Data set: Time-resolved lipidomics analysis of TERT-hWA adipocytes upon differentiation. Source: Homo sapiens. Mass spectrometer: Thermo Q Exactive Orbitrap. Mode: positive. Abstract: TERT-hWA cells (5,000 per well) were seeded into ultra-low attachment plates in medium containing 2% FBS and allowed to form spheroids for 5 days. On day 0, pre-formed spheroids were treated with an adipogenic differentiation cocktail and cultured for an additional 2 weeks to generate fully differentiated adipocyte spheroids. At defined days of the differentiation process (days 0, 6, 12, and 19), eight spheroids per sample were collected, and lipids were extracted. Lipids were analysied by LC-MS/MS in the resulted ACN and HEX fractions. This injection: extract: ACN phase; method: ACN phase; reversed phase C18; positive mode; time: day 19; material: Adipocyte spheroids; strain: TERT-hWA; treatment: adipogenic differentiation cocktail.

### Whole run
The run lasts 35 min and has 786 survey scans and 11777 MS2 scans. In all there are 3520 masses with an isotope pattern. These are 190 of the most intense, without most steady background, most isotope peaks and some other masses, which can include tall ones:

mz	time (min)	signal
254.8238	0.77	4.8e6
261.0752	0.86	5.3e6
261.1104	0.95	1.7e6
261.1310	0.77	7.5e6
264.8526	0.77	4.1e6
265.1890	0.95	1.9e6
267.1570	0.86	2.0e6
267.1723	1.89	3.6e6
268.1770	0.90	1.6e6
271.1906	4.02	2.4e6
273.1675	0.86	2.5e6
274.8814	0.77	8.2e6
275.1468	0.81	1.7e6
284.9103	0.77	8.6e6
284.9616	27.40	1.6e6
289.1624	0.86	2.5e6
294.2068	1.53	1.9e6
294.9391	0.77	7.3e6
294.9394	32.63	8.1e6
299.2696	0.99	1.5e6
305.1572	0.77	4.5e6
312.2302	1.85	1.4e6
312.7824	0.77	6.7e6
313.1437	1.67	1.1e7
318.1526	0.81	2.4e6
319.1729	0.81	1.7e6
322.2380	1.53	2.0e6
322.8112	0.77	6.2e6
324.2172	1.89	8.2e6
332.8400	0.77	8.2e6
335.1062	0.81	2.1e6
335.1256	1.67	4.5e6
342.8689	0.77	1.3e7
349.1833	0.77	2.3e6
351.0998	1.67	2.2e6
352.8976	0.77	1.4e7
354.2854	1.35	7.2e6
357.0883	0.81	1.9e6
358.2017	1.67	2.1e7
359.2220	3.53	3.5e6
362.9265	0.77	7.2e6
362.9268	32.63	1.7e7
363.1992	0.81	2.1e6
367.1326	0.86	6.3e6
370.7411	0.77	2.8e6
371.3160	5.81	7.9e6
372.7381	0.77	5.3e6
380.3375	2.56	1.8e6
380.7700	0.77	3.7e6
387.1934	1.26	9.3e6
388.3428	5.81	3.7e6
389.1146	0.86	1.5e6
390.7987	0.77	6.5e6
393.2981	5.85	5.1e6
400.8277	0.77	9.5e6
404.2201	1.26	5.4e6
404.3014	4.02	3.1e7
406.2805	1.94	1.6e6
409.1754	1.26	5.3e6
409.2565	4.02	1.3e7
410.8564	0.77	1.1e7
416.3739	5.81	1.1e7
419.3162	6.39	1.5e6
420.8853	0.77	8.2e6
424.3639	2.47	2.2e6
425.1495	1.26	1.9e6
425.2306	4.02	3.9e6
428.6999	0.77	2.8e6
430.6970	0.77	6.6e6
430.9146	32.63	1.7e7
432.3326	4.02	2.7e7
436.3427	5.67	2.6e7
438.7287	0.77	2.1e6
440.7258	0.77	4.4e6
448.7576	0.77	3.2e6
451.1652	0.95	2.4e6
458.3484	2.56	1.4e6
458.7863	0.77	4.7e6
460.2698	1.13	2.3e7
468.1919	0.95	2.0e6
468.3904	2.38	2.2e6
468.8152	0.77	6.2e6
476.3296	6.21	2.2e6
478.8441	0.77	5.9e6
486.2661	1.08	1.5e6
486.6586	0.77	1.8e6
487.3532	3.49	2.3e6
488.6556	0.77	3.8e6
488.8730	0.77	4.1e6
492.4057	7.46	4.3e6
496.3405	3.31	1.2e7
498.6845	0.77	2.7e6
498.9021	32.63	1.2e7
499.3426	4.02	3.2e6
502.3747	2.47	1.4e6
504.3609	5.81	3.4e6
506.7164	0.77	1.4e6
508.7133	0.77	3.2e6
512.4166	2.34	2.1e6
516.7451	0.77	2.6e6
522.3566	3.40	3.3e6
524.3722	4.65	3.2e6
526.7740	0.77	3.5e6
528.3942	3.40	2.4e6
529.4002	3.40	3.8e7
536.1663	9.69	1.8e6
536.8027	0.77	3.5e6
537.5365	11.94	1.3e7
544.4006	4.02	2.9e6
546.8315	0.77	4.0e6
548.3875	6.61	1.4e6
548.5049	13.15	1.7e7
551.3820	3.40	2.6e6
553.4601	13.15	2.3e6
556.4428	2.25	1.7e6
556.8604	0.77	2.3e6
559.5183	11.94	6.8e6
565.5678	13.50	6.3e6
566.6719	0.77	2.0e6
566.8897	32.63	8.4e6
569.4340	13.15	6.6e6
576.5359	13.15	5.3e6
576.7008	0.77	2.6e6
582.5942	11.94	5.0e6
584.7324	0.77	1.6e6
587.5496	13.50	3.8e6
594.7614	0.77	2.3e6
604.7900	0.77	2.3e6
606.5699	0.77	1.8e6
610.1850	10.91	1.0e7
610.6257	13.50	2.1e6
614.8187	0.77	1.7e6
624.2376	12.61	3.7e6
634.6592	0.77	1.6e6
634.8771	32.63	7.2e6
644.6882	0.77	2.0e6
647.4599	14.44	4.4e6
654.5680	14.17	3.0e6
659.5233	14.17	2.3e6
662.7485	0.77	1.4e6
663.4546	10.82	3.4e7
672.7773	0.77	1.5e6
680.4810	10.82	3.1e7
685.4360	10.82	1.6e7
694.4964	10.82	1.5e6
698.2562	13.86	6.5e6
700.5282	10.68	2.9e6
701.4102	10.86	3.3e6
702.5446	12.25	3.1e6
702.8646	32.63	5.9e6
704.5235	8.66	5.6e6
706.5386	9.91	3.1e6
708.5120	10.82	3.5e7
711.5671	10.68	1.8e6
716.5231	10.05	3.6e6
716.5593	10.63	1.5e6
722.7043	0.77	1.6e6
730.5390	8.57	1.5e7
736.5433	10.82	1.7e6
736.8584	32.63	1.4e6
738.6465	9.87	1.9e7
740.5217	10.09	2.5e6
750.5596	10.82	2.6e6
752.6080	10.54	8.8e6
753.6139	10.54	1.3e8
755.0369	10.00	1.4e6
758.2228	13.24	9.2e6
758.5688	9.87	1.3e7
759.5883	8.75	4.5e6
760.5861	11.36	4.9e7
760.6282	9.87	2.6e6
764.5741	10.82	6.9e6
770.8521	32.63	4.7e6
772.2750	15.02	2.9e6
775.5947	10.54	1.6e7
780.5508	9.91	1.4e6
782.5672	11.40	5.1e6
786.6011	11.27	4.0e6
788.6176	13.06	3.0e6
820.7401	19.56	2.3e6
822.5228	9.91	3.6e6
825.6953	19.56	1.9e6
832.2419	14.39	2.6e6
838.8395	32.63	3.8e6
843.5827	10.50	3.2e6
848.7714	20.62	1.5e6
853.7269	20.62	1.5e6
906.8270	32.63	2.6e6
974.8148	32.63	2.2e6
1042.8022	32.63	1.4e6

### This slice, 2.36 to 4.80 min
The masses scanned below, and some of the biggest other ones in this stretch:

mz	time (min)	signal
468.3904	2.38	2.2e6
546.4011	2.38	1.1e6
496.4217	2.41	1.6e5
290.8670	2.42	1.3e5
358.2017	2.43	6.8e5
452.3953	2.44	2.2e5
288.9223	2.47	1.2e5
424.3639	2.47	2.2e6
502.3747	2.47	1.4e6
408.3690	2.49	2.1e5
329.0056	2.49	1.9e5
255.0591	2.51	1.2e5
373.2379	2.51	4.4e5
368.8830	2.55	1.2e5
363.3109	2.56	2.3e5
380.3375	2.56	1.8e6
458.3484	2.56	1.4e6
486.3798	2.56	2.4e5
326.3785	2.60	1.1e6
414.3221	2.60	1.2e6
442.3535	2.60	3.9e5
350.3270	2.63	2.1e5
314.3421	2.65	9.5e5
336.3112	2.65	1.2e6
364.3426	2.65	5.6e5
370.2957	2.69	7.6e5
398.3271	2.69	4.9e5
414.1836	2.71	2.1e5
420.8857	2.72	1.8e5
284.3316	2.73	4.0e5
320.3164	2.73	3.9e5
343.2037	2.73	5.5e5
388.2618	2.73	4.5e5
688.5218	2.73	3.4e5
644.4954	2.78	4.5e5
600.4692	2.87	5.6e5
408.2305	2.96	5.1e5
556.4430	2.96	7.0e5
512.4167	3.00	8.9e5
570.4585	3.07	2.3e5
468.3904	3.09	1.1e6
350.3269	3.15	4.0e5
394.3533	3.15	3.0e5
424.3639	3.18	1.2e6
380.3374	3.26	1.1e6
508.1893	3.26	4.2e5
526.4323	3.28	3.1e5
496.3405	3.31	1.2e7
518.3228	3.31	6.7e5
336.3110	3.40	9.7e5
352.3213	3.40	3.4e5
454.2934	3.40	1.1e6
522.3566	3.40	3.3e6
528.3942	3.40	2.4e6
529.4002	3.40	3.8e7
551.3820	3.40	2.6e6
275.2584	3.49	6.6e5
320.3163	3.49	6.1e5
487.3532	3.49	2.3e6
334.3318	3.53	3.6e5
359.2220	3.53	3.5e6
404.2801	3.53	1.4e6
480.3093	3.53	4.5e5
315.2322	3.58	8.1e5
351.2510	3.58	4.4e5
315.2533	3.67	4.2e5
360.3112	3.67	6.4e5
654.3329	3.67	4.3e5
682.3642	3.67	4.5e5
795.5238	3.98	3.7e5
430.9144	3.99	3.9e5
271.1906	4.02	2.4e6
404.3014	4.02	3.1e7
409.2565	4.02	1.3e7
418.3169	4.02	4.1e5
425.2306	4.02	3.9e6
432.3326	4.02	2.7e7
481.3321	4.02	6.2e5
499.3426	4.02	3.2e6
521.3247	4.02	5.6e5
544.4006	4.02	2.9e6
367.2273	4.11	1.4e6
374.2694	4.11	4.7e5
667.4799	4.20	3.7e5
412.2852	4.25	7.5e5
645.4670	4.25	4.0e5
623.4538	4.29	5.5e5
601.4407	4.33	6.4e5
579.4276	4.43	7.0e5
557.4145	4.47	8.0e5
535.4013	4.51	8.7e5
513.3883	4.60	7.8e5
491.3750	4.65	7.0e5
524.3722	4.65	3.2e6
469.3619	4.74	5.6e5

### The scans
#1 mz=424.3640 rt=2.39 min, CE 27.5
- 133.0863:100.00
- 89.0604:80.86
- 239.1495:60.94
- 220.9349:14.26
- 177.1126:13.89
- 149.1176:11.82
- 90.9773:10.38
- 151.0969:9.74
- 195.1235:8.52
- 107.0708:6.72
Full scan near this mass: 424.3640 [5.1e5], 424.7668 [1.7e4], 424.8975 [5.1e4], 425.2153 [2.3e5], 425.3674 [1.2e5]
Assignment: [M+NH4]+ of C22H46O6; a weak lead is Laureth-5, CCCCCCCCCCCCOCCOCCOCCOCCOCCO or something close to it. Likely class: Organooxygen compounds.
Fragment ions:
- 107.0708: C4H11O3+
- 149.1176: C7H17O3+
- 151.0969: C6H15O4+
- 195.1235: C8H19O5+
- 239.1495: C10H23O6+

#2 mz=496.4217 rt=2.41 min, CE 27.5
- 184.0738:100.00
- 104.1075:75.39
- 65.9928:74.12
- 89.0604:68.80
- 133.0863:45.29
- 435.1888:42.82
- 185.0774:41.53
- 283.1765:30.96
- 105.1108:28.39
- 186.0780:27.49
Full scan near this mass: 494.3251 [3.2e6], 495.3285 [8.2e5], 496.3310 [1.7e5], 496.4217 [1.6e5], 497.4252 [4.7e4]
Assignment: Fragments with one fitting formula: 133.0863 C6H13O3+, 104.1075 C5H14NO+, 89.0604 C4H9O2+. Often a marker: 133.0863 (polyethylene glycol unit), 104.1075 (choline), 89.0604 (polyethylene glycol unit); isomers are possible. The spectrum may be mixed.

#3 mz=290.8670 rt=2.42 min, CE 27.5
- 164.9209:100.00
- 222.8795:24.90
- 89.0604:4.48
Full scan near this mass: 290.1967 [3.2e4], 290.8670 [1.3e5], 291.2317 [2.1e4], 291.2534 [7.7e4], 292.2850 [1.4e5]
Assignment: Reads as inorganic or metal-containing ion.

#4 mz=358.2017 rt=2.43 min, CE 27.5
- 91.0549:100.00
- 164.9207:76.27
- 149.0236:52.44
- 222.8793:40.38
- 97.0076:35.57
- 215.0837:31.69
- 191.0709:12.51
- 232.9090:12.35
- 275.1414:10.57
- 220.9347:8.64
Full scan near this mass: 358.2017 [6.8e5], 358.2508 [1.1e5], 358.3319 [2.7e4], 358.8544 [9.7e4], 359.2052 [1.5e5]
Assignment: Composition C21H28NO4+; not identified further. A better scan would help confirm this. Some main peaks are unassigned, so the spectrum may be mixed.

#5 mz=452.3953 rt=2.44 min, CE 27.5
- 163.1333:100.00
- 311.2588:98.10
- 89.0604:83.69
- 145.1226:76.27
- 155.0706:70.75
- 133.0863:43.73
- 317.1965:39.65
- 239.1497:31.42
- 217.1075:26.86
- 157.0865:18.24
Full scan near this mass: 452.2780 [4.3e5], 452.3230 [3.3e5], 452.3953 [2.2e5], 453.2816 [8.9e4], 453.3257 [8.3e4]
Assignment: Ion C24H54NO6+, likely [M+NH4]+ of C24H50O6; structure open. A better scan would help confirm this. The spectrum may be mixed.
Fragment ions:
- 145.1226: C8H17O2+
- 155.0706: C8H11O3+
- 157.0865: C8H13O3+
- 163.1333: C8H19O3+
- 239.1497: C10H23O6+
Candidates for C24H50O6 [M+NH4]+, with the chance of each:
- CCCCCCCCCCCCCCOCCOCCOCCOCCOCCO, p=0.21
- CCCCCCCCCCOCCOCCOCCOCCOCCOCCCC, p=0.06
- not listed, p=0.73

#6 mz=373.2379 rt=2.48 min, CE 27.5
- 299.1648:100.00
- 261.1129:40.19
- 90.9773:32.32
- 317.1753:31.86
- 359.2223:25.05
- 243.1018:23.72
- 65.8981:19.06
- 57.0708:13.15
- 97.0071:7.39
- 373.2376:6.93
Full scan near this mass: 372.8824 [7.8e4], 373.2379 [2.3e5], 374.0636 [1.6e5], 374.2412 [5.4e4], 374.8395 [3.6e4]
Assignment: Best ion formula, uncertain: C23H33O4+.
Fragment ions:
- 57.0708: C4H9+
- 243.1018: C15H15O3+
- 261.1129: C15H17O4+
- 299.1648: C19H23O3+ (loss of C4H10O)
- 317.1753: C19H25O4+ (loss of C4H8)
- 359.2223: C22H31O4+ (loss of CH2)
- 373.2376: precursor

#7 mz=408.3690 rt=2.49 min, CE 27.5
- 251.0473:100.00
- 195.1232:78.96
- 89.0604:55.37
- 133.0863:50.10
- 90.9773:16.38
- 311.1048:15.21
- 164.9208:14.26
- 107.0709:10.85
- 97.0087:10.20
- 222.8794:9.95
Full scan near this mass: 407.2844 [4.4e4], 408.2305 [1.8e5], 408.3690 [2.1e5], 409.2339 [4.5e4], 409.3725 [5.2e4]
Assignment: Best ion formula, uncertain: C22H50NO5+. The spectrum may be mixed.
Fragment ions:
- 107.0709: C4H11O3+
- 195.1232: C8H19O5+
Candidates for C22H46O5 [M+NH4]+, with the chance of each:
- 2-[2-[2-(2-tetradecoxyethoxy)ethoxy]ethoxy]ethanol, CCCCCCCCCCCCCCOCCOCCOCCOCCO, p=0.39
- CCCCCCCCCCCCC(C)OCCOCCOCCOCCO (in silico), p=0.03
- not listed, p=0.58

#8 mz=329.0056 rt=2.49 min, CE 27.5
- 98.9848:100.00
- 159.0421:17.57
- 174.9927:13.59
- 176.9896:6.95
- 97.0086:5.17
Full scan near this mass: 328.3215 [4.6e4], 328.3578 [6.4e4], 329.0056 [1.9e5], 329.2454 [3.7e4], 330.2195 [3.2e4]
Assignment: Best ion formula, uncertain: C9H19Cl3O4P+. What was isolated is the M+2 isotope of that ion.

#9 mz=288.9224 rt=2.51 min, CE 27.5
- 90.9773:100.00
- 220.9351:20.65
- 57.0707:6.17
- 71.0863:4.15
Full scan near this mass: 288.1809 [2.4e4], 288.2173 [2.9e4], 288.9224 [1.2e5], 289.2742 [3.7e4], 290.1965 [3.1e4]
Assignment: Reads as inorganic or metal-containing ion. A better scan would help confirm this.

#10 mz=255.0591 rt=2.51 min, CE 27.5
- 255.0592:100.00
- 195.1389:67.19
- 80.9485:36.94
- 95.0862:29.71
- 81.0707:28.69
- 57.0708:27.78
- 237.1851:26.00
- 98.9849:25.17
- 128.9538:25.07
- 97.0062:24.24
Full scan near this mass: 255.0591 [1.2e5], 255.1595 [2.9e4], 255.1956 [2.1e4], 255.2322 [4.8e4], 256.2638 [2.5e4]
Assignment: No annotation.

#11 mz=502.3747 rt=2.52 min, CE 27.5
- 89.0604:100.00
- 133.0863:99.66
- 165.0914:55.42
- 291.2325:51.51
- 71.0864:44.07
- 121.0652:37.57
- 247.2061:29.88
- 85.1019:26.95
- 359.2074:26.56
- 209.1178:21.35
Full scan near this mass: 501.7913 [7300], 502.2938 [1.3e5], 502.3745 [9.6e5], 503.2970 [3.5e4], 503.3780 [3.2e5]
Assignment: Ion C27H52NO7+, likely [M+NH4]+ of C27H48O7; structure open. Likely class: Benzene and substituted derivatives.
Fragment ions:
- 71.0864: C5H11+
- 85.1019: C6H13+
- 121.0652: C8H9O+
- 165.0914: C10H13O2+
- 209.1178: C12H17O3+
- 247.2061: C17H27O+
- 359.2074: C18H31O7+
Candidates for C27H48O7 [M+NH4]+, with the chance of each:
- CCCCCCC(C)(C)c1ccc(OCCOCCOCCOCCOCCOCCO)cc1, p=0.21
- CCCCCCCCCc1ccc(OCCOCCOCCOCCOCCOCCO)cc1, p=0.14
- not listed, p=0.65

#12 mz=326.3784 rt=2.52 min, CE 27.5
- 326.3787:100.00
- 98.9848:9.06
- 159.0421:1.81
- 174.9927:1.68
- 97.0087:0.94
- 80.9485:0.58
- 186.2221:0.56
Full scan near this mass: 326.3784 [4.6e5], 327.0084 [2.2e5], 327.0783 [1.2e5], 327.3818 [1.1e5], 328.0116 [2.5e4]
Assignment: Best ion formula, uncertain: C22H48N+.

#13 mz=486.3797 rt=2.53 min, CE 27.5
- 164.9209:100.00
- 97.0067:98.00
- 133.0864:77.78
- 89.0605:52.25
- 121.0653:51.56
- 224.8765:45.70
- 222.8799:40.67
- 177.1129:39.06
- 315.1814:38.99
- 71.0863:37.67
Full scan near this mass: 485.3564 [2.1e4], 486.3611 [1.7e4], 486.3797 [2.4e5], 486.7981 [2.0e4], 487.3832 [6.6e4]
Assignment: Best ion formula, uncertain: C27H52NO6+. Some main peaks are unassigned, so the spectrum may be mixed.

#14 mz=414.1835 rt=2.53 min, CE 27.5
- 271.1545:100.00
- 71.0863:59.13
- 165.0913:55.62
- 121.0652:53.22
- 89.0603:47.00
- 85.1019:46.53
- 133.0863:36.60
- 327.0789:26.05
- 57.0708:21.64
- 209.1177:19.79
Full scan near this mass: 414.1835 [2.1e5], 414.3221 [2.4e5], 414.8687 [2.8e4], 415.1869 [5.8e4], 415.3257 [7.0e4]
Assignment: Fragments with one fitting formula: 133.0863 C6H13O3+, 121.0652 C8H9O+, 89.0603 C4H9O2+, 85.1019 C6H13+. Often a marker: 133.0863 (polyethylene glycol unit), 89.0603 (polyethylene glycol unit); isomers are possible. The spectrum may be mixed.

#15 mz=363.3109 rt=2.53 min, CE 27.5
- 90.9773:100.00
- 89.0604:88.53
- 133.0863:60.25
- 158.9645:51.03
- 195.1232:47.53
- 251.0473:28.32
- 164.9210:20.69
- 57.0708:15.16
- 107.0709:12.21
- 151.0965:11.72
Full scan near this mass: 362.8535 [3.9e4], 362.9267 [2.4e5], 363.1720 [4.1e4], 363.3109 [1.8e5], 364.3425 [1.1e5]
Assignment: Ion C20H43O5+, likely [M+H]+ of C20H42O5; structure open. The spectrum may be mixed.
Fragment ions:
- 57.0708: C4H9+
- 107.0709: C4H11O3+
- 151.0965: C6H15O4+
- 195.1232: C8H19O5+

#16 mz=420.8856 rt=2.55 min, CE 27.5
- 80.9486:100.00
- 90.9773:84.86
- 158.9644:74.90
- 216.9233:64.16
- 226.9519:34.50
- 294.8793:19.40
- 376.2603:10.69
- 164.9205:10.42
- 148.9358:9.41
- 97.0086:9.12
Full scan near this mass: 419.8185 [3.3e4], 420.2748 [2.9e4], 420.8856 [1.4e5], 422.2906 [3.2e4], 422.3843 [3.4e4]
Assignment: Reads as inorganic or metal-containing ion.

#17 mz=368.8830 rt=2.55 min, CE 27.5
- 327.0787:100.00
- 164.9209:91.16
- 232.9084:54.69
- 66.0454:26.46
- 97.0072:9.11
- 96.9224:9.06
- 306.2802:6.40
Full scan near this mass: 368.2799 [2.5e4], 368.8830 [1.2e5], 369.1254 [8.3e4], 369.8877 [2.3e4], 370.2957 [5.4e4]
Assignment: Reads as inorganic or metal-containing ion. The spectrum may be mixed.

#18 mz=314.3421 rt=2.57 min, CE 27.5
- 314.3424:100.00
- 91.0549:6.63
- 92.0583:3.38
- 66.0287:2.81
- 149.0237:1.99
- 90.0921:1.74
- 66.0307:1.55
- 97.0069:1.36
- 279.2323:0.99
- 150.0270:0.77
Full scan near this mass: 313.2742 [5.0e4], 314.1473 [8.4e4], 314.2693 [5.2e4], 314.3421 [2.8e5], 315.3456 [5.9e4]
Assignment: Best ion formula, uncertain: C20H44NO+.

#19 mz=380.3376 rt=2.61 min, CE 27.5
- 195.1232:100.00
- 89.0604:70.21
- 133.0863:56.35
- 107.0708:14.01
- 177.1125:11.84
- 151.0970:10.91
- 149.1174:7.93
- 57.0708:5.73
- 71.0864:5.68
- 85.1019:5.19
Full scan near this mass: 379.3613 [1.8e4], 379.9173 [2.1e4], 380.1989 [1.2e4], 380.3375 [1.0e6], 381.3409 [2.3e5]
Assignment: Elutes with scan 15, and together they fit one molecule, C20H42O5, as [M+H]+ there and [M+NH4]+ here. [M+NH4]+ of C20H42O5; a weak lead is 3,6,9,12-Tetraoxatetracosan-1-ol, CCCCCCCCCCCCOCCOCCOCCOCCO or something close to it. Likely class: Organooxygen compounds.
Fragment ions:
- 57.0708: C4H9+
- 71.0864: C5H11+
- 85.1019: C6H13+
- 107.0708: C4H11O3+
- 149.1174: C7H17O3+
- 151.0970: C6H15O4+
- 195.1232: C8H19O5+

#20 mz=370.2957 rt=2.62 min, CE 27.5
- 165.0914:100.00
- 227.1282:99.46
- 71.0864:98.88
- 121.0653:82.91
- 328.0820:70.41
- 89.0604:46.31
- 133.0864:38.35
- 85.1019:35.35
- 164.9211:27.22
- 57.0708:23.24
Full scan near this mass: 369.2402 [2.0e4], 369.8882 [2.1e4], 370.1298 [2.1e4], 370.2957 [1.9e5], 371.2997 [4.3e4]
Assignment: Ion C21H40NO4+, likely [M+NH4]+ of C21H36O4; structure open.
Fragment ions:
- 57.0708: C4H9+
- 71.0864: C5H11+
- 85.1019: C6H13+
- 121.0653: C8H9O+
- 165.0914: C10H13O2+
- 227.1282: C12H19O4+

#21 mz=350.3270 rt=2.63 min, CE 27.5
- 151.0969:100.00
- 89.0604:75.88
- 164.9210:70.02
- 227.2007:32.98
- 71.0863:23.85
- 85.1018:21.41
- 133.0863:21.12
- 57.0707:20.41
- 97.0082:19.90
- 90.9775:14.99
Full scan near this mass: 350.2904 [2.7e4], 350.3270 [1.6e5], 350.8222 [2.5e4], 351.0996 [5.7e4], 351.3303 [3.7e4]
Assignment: Ion C19H44NO4+, likely [M+NH4]+ of C19H40O4; structure open. Likely class: Organooxygen compounds.
Fragment ions:
- 57.0707: C4H9+
- 71.0863: C5H11+
- 85.1018: C6H13+
- 151.0969: C6H15O4+
Candidates for C19H40O4 [M+NH4]+, with the chance of each:
- 2-[2-(2-tridecoxyethoxy)ethoxy]ethanol, CCCCCCCCCCCCCOCCOCCOCCO, p=0.49
- 2-[2-(2-tridecan-2-yloxyethoxy)ethoxy]ethanol, CCCCCCCCCCCC(C)OCCOCCOCCO, p=0.05
- not listed, p=0.46

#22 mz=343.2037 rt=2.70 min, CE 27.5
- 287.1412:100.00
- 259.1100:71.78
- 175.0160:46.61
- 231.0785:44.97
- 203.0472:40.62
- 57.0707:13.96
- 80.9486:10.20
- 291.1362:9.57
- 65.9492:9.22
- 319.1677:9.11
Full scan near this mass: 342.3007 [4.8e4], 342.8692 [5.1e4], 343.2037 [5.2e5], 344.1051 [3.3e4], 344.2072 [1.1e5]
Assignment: Ion C18H32O4P+, likely [M+H]+ of C18H31O4P; structure open.
Fragment ions:
- 57.0707: C4H9+
- 175.0160: C6H8O4P+
- 203.0472: C8H12O4P+
- 231.0785: C10H16O4P+
- 259.1100: C12H20O4P+ (loss of C6H12)
- 287.1412: C14H24O4P+ (loss of C4H8)
Candidates for C18H31O4P [M+H]+, with the chance of each:
- (2,4-ditert-butylphenyl) diethyl phosphate, CCOP(=O)(OCC)Oc1ccc(C(C)(C)C)cc1C(C)(C)C, p=0.33
- 2,6-ditert-butyl-4-diethoxyphosphorylphenol, CCOP(=O)(OCC)c1cc(C(C)(C)C)c(O)c(C(C)(C)C)c1, p=0.13
- not listed, p=0.54

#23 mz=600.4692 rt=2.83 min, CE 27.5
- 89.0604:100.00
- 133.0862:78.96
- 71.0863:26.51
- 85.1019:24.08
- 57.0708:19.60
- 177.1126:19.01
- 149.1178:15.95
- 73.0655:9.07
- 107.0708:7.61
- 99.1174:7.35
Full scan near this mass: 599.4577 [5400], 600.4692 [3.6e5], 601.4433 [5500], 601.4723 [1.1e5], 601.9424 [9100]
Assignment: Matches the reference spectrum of Polidocanol. Formula C30H62O10, ion [M+NH4]+, structure CCCCCCCCCCCCOCCOCCOCCOCCOCCOCCOCCOCCOCCO. Chain, branch and double-bond positions are not determined. Belongs to Organic oxygen compounds > Organooxygen compounds.
Fragment ions:
- 57.0708: C4H9+
- 71.0863: C5H11+
- 73.0655: C4H9O+
- 85.1019: C6H13+
- 89.0604: C4H9O2+
- 99.1174: C7H15+
- 107.0708: C4H11O3+
- 133.0862: C6H13O3+
- 177.1126: C8H17O4+

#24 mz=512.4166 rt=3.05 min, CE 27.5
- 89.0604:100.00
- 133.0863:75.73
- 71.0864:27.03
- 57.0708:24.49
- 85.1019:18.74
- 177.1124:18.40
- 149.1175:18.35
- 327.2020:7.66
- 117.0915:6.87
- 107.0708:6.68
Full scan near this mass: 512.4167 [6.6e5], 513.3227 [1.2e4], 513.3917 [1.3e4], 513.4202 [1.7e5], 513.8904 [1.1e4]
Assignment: Ion C26H58NO8+, likely [M+NH4]+ of C26H54O8; structure open.
Fragment ions:
- 57.0708: C4H9+
- 71.0864: C5H11+
- 85.1019: C6H13+
- 89.0604: C4H9O2+
- 107.0708: C4H11O3+
- 117.0915: C6H13O2+
- 133.0863: C6H13O3+
- 149.1175: C7H17O3+
- 177.1124: C8H17O4+
- 327.2020: C14H31O8+
Candidates for C26H54O8 [M+NH4]+, with the chance of each:
- Dodecylheptaglycol, CCCCCCCCCCCCOCCOCCOCCOCCOCCOCCOCCO, p=0.32
- CCCCCCCCCCC(C)OCCOCCOCCOCCOCCOCCOCCO (in silico), p=0.04
- not listed, p=0.64

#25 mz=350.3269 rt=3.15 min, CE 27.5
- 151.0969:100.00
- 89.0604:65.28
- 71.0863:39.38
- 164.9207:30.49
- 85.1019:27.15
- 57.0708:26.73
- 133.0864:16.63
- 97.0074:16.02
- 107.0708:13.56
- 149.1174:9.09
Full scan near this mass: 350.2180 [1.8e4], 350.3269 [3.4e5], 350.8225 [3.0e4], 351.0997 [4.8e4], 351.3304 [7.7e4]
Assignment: Ion C19H44NO4+, likely [M+NH4]+ of C19H40O4; structure open.
Fragment ions:
- 57.0708: C4H9+
- 71.0863: C5H11+
- 85.1019: C6H13+
- 107.0708: C4H11O3+
- 149.1174: C7H17O3+
- 151.0969: C6H15O4+
Candidates for C19H40O4 [M+NH4]+, with the chance of each:
- 2-[2-(2-tridecoxyethoxy)ethoxy]ethanol, CCCCCCCCCCCCCOCCOCCOCCO, p=0.49
- 2-[2-(2-tridecan-2-yloxyethoxy)ethoxy]ethanol, CCCCCCCCCCCC(C)OCCOCCOCCO, p=0.05
- not listed, p=0.46

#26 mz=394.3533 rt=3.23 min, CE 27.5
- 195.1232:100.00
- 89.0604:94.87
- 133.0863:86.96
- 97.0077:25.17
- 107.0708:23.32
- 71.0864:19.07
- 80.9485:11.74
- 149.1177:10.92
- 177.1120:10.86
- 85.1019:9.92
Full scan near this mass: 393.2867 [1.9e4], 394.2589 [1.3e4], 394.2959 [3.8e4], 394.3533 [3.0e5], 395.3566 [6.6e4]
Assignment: Ion C21H48NO5+, likely [M+NH4]+ of C21H44O5; structure open. Likely class: Organooxygen compounds.
Fragment ions:
- 71.0864: C5H11+
- 85.1019: C6H13+
- 107.0708: C4H11O3+
- 149.1177: C7H17O3+
- 195.1232: C8H19O5+
Candidates for C21H44O5 [M+NH4]+, with the chance of each:
- 2-[2-[2-(2-tridecoxyethoxy)ethoxy]ethoxy]ethanol, CCCCCCCCCCCCCOCCOCCOCCOCCO, p=0.13
- 2-[2-[2-(2-tridecan-7-yloxyethoxy)ethoxy]ethoxy]ethanol, CCCCCCC(CCCCCC)OCCOCCOCCOCCO, p=0.06
- CCCCCCCCCCCC(C)OCCOCCOCCOCCO (in silico), p=0.04
- not listed, p=0.77

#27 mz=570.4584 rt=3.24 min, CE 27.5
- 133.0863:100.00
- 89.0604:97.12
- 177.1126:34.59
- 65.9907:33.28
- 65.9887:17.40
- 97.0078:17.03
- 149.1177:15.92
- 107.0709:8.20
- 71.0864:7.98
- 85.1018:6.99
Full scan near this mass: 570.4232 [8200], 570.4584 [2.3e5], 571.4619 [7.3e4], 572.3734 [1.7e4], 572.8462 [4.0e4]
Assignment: Ion C29H64NO9+, likely [M+NH4]+ of C29H60O9; structure open. Likely class: Organooxygen compounds.
Fragment ions:
- 71.0864: C5H11+
- 85.1018: C6H13+
- 89.0604: C4H9O2+
- 107.0709: C4H11O3+
- 133.0863: C6H13O3+
- 149.1177: C7H17O3+
- 177.1126: C8H17O4+
Candidates for C29H60O9 [M+NH4]+, with the chance of each:
- CCCCCCCCCCCCCOCCOCCOCCOCCOCCOCCOCCOCCO, p=0.18
- CCCCCCCCCCCC(C)OCCOCCOCCOCCOCCOCCOCCOCCO, p=0.10
- CCCCCCCCCCOCCOCCOCCOCCOCCOCCOCCOCCOC(C)C, p=0.05
- CC(C)CCCCCCCCCCOCCOCCOCCOCCOCCOCCOCCOCCO, p=0.03
- not listed, p=0.64

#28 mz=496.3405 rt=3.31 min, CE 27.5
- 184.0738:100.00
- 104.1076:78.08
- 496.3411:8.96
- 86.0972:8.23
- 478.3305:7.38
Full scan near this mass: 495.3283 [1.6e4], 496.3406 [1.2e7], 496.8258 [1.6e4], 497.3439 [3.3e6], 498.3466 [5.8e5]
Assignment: LPC 16:0, C24H50NO7P, [M+H]+; lysophosphatidylcholine by its class-specific fragments.
Fragment ions:
- 86.0972: C5H12N+
- 104.1076: C5H14NO+
- 184.0738: C5H15NO4P+
- 478.3305: C24H49NO6P+ (loss of H2O)
- 496.3411: precursor

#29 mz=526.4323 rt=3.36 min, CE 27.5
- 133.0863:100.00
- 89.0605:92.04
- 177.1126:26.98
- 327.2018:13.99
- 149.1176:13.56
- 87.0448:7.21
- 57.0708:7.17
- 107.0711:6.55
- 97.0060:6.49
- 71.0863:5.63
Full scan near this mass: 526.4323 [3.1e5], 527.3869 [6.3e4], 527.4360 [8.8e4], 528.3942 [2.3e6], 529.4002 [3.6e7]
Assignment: Ion C27H60NO8+, likely [M+NH4]+ of C27H56O8; structure open. Likely class: Organooxygen compounds.
Fragment ions:
- 57.0708: C4H9+
- 71.0863: C5H11+
- 87.0448: C4H7O2+
- 107.0711: C4H11O3+
- 149.1176: C7H17O3+
- 327.2018: C14H31O8+
Candidates for C27H56O8 [M+NH4]+, with the chance of each:
- CCCCCCCCCCCCCOCCOCCOCCOCCOCCOCCOCCO, p=0.27
- CC(C)CCCCCCCCCCOCCOCCOCCOCCOCCOCCOCCO, p=0.07
- CCCCCCCCCCCC(C)OCCOCCOCCOCCOCCOCCOCCO (in silico), p=0.04
- not listed, p=0.62

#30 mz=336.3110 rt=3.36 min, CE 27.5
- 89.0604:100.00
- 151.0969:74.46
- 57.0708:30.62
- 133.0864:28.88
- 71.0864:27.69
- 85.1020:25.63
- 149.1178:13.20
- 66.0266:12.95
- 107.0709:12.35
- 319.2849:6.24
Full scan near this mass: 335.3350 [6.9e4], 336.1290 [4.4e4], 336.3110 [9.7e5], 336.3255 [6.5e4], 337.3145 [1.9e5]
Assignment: [M+NH4]+ of C18H38O4: Triethylene Glycol Monododecyl Ether, CCCCCCCCCCCCOCCOCCOCCO, or an isomer much like it. Likely class: Organooxygen compounds.
Fragment ions:
- 57.0708: C4H9+
- 71.0864: C5H11+
- 85.1020: C6H13+
- 107.0709: C4H11O3+
- 149.1178: C7H17O3+
- 151.0969: C6H15O4+
- 319.2849: C18H39O4+ (loss of NH3)
Candidates for C18H38O4 [M+NH4]+, with the chance of each:
- Triethylene Glycol Monododecyl Ether, CCCCCCCCCCCCOCCOCCOCCO, p=0.34
- 2-[2-[2-(10-methylundecoxy)ethoxy]ethoxy]ethanol, CC(C)CCCCCCCCCOCCOCCOCCO, p=0.06
- 2-[2-[2-(3-methylundecoxy)ethoxy]ethoxy]ethanol, CCCCCCCCC(C)CCOCCOCCOCCO, p=0.05
- 2-[2-[2-(9-methylundecoxy)ethoxy]ethoxy]ethanol, CCC(C)CCCCCCCCOCCOCCOCCO, p=0.04
- 2-[2-[2-(5-methylundecoxy)ethoxy]ethoxy]ethanol, CCCCCCC(C)CCCCOCCOCCOCCO, p=0.03
- not listed, p=0.48

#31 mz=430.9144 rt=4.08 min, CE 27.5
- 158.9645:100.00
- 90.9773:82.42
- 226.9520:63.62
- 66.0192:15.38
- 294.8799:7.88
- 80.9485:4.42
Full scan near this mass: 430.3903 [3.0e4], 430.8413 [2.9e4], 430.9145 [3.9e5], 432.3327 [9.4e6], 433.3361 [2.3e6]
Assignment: Reads as salt cluster ion.

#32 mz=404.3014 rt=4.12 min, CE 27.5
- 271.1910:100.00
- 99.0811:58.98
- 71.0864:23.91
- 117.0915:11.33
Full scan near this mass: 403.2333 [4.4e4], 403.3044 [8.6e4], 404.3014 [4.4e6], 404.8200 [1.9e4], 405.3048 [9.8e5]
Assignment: [M+NH4]+ of C21H38O6; best candidate, uncertain: Tricaproin (C6:0), CCCCCC(=O)OCC(COC(=O)CCCCC)OC(=O)CCCCC.
Fragment ions:
- 71.0864: C5H11+
- 99.0811: C6H11O+
- 117.0915: C6H13O2+
- 271.1910: C15H27O4+
Candidates for C21H38O6 [M+NH4]+, with the chance of each:
- Tricaproin (C6:0), CCCCCC(=O)OCC(COC(=O)CCCCC)OC(=O)CCCCC, p=0.62
- not listed, p=0.38

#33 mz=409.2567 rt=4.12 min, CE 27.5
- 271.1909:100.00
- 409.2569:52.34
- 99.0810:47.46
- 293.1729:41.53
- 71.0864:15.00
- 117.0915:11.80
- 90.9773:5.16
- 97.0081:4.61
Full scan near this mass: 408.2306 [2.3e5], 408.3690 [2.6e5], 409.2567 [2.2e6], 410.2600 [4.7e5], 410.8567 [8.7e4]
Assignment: Appears at about the same time as scan 32, and the two masses fit one molecule, C21H38O6, as [M+NH4]+ there and [M+Na]+ here. [M+Na]+ of C21H38O6, probably Tricaproin (C6:0), CCCCCC(=O)OCC(COC(=O)CCCCC)OC(=O)CCCCC.
Fragment ions:
- 71.0864: C5H11+ from *CCCCC
- 99.0810: C6H11O+ from *C(=O)CCCCC
- 117.0915: C6H13O2+ from *OC(=O)CCCCC
- 271.1909: C15H27O4+
- 293.1729: C15H26NaO4+
- 409.2569: precursor
Candidates for C21H38O6 [M+Na]+, with the chance of each:
- Tricaproin (C6:0), CCCCCC(=O)OCC(COC(=O)CCCCC)OC(=O)CCCCC, p=0.71
- 2,3-bis(2-methylpentanoyloxy)propyl 2-methylpentanoate, CCCC(C)C(=O)OCC(COC(=O)C(C)CCC)OC(=O)C(C)CCC, p=0.04
- 2,3-bis(2-ethylbutanoyloxy)propyl 2-ethylbutanoate, CCC(CC)C(=O)OCC(COC(=O)C(CC)CC)OC(=O)C(CC)CC, p=0.04
- not listed, p=0.21

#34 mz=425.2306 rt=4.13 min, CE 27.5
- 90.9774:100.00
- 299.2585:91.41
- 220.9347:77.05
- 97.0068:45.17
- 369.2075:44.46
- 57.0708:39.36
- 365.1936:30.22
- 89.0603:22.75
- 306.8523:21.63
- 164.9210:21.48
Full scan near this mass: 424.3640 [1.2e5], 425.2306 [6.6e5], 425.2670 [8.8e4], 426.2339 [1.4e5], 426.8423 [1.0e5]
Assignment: Comes out with scan 33, and together they fit one molecule, C21H38O6, as [M+Na]+ there and [M+K]+ here. That would make the ion C21H38KO6+.

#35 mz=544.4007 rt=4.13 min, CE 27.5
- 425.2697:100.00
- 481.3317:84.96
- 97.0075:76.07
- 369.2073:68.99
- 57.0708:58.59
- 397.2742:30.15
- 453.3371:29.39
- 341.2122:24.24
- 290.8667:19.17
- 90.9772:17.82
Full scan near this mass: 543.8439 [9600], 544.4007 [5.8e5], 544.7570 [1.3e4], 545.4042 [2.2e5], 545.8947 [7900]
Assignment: Best ion formula, uncertain: C33H54NO5+. Some main peaks are unassigned, so the spectrum may be mixed.

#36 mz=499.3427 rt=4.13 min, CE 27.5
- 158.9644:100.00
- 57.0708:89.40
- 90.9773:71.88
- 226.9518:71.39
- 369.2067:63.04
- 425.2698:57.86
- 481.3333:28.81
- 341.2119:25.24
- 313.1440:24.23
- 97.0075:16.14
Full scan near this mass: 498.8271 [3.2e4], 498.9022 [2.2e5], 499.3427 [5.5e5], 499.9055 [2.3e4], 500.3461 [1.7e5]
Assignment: Ion C31H47O5+, likely [M+H]+ of C31H46O5; structure open.
Fragment ions:
- 57.0708: C4H9+
- 313.1440: C19H21O4+
- 341.2119: C22H29O3+
- 369.2067: C23H29O4+
- 425.2698: C27H37O4+ (loss of C4H10O)
- 481.3333: C31H45O4+ (loss of H2O)

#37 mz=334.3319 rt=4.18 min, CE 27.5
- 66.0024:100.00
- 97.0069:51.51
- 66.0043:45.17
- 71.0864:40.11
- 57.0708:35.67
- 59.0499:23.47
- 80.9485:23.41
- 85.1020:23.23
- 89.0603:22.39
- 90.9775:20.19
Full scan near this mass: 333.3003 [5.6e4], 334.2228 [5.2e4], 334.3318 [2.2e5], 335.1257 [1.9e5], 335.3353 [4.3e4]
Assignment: Fragments with one fitting formula: 89.0603 C4H9O2+. Often a marker: 89.0603 (polyethylene glycol unit); isomers are possible.

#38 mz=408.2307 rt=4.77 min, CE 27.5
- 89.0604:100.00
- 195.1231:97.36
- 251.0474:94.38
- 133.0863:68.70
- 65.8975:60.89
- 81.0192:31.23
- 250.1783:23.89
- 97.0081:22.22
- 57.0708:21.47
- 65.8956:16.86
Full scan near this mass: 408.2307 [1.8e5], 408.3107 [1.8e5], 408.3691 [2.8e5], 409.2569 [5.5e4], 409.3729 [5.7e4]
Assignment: Fragments with one fitting formula: 133.0863 C6H13O3+, 89.0604 C4H9O2+. Often a marker: 133.0863 (polyethylene glycol unit), 89.0604 (polyethylene glycol unit); isomers are possible. The spectrum may be mixed.

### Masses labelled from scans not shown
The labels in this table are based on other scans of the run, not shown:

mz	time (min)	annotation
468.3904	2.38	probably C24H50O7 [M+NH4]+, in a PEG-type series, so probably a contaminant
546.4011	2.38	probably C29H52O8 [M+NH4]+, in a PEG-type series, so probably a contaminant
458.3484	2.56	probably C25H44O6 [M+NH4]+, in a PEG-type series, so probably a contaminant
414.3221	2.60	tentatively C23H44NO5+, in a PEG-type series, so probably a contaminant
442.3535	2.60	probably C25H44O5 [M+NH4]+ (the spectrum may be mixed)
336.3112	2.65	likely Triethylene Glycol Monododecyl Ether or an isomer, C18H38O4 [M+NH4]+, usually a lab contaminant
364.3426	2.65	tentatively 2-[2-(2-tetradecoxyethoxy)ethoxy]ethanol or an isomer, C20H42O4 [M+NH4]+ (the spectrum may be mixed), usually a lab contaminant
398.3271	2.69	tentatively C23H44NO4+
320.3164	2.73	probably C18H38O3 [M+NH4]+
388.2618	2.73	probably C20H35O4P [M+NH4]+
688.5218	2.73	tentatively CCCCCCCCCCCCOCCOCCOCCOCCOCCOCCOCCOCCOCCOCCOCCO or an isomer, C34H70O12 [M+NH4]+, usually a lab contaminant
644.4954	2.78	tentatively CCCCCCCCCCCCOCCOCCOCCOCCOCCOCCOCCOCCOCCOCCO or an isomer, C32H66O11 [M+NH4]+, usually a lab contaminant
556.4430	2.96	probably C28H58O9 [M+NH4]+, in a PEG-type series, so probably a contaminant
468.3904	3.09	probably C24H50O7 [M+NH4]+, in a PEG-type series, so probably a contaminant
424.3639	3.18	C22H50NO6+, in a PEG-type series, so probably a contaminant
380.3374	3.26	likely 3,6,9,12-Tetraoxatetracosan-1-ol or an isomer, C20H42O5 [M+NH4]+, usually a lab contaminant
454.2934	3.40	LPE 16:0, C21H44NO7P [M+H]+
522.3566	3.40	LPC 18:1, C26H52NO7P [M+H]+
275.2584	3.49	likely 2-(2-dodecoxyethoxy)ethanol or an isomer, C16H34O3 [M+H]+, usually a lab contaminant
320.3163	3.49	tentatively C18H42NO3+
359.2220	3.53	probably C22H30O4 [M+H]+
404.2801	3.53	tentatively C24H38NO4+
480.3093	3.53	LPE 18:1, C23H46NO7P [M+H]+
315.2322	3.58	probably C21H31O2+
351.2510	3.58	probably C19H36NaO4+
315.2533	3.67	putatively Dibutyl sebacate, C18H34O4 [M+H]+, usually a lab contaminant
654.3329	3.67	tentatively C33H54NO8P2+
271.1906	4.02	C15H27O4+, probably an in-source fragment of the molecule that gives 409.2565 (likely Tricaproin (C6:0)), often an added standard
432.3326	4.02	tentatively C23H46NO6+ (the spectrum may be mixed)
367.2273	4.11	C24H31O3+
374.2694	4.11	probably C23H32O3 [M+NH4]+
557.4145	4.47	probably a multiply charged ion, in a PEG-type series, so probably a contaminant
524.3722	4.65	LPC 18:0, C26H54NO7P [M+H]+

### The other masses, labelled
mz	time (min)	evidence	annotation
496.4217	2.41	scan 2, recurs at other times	unknown (perhaps background, or a peak's tail)
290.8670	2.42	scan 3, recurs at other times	probably an inorganic or metal-containing ion (perhaps background, or a peak's tail)
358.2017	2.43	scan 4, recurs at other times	probably C21H28NO4+ (the spectrum may be mixed) (perhaps background, or a peak's tail)
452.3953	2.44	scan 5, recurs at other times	probably C24H50O6 [M+NH4]+ (the spectrum may be mixed) (perhaps background, or a peak's tail)
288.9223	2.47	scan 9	probably an inorganic or metal-containing ion
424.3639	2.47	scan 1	tentatively Laureth-5 or an isomer, C22H46O6 [M+NH4]+, usually a lab contaminant
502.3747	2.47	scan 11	probably C27H48O7 [M+NH4]+, in a PEG-type series, so probably a contaminant
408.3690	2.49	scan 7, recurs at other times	tentatively C22H50NO5+ (the spectrum may be mixed) (perhaps background, or a peak's tail)
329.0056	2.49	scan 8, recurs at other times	perhaps an isotope peak of C9H19Cl3O4P+ (perhaps background, or a peak's tail)
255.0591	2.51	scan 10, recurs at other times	unknown (perhaps background, or a peak's tail)
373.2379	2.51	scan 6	tentatively C23H33O4+
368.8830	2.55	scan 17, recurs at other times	probably an inorganic or metal-containing ion (perhaps background, or a peak's tail)
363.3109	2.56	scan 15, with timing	probably [M+H]+ of the molecule that gives 380.3375 (tentatively 3,6,9,12-Tetraoxatetracosan-1-ol or an isomer), usually a lab contaminant
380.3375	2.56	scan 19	tentatively 3,6,9,12-Tetraoxatetracosan-1-ol or an isomer, C20H42O5 [M+NH4]+, usually a lab contaminant
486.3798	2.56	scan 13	tentatively C27H52NO6+ (the spectrum may be mixed)
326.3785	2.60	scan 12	tentatively C22H48N+
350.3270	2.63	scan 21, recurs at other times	probably C19H40O4 [M+NH4]+ (perhaps background, or a peak's tail)
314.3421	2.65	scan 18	tentatively C20H44NO+
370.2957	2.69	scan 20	probably C21H36O4 [M+NH4]+, in a PEG-type series, so probably a contaminant
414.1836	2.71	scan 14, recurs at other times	unknown (perhaps background, or a peak's tail)
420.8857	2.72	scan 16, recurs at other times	probably an inorganic or metal-containing ion (perhaps background, or a peak's tail)
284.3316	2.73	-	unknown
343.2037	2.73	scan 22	probably C18H31O4P [M+H]+
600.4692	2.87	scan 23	putatively Polidocanol or an isomer, C30H62O10 [M+NH4]+, usually a lab contaminant
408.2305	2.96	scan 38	unknown
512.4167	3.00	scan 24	probably C26H54O8 [M+NH4]+, in a PEG-type series, so probably a contaminant
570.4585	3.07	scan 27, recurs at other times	probably C29H60O9 [M+NH4]+ (perhaps background, or a peak's tail)
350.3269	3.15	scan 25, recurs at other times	probably C19H40O4 [M+NH4]+ (perhaps background, or a peak's tail)
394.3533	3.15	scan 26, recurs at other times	probably C21H44O5 [M+NH4]+ (perhaps background, or a peak's tail)
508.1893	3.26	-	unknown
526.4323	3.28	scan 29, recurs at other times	probably C27H56O8 [M+NH4]+ (perhaps background, or a peak's tail)
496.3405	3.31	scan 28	LPC 16:0, C24H50NO7P [M+H]+
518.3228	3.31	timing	probably [M+Na]+ of the molecule that gives 496.3405 (LPC 16:0)
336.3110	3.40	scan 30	Triethylene Glycol Monododecyl Ether or an isomer, C18H38O4 [M+NH4]+, usually a lab contaminant
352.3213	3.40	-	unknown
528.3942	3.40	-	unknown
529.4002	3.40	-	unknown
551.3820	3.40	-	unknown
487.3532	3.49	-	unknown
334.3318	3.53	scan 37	unknown
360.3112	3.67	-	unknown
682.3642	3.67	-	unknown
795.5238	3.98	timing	probably [2M+Na]+ of the molecule that gives 409.2565 (likely Tricaproin (C6:0)), often an added standard
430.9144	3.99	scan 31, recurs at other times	probably a salt cluster ion (perhaps background, or a peak's tail)
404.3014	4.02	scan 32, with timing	probably [M+NH4]+ of the molecule that gives 409.2565 (likely Tricaproin (C6:0)), often an added standard
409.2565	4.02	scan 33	likely Tricaproin (C6:0), C21H38O6 [M+Na]+, often an added standard
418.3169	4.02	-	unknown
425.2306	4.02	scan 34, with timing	probably [M+K]+ of the molecule that gives 409.2565 (likely Tricaproin (C6:0)), often an added standard
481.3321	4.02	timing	probably [M+H-H2O]+ of the molecule that gives 499.3426 (C31H46O5)
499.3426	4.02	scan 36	probably C31H46O5 [M+H]+
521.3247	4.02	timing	probably [M+Na]+ of the molecule that gives 499.3426 (C31H46O5)
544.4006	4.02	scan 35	tentatively C33H54NO5+ (the spectrum may be mixed)
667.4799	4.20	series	likely an ethoxylated polymer, in a series with steps of C2H4O
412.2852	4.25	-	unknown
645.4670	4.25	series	likely an ethoxylated polymer, in a series with steps of C2H4O
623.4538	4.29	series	likely an ethoxylated polymer, in a series with steps of C2H4O
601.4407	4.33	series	likely an ethoxylated polymer, in a series with steps of C2H4O
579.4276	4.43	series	likely an ethoxylated polymer, in a series with steps of C2H4O
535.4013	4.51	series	likely an ethoxylated polymer, in a series with steps of C2H4O
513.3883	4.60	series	likely an ethoxylated polymer, in a series with steps of C2H4O
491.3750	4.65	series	likely an ethoxylated polymer, in a series with steps of C2H4O
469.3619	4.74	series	likely an ethoxylated polymer, in a series with steps of C2H4O

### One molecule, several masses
- At 2.56 min, 2 masses probably come from one molecule, tentatively 3,6,9,12-Tetraoxatetracosan-1-ol or an isomer (C20H42O5), usually a lab contaminant: 380.3375 [M+NH4]+ and 363.3109 [M+H]+.
- At 3.31 min, 2 masses probably come from one molecule, LPC 16:0 (C24H50NO7P): 496.3405 [M+H]+ and 518.3228 [M+Na]+.
- At 4.02 min, 5 masses probably come from one molecule, likely Tricaproin (C6:0) (C21H38O6), often an added standard: 409.2565 [M+Na]+, 404.3014 [M+NH4]+, 425.2306 [M+K]+, 795.5238 [2M+Na]+ and 271.1906 fragment.
- At 4.02 min, 3 masses probably come from one molecule, C31H46O5: 499.3426 [M+H]+, 521.3247 [M+Na]+ and 481.3321 [M+H-H2O]+.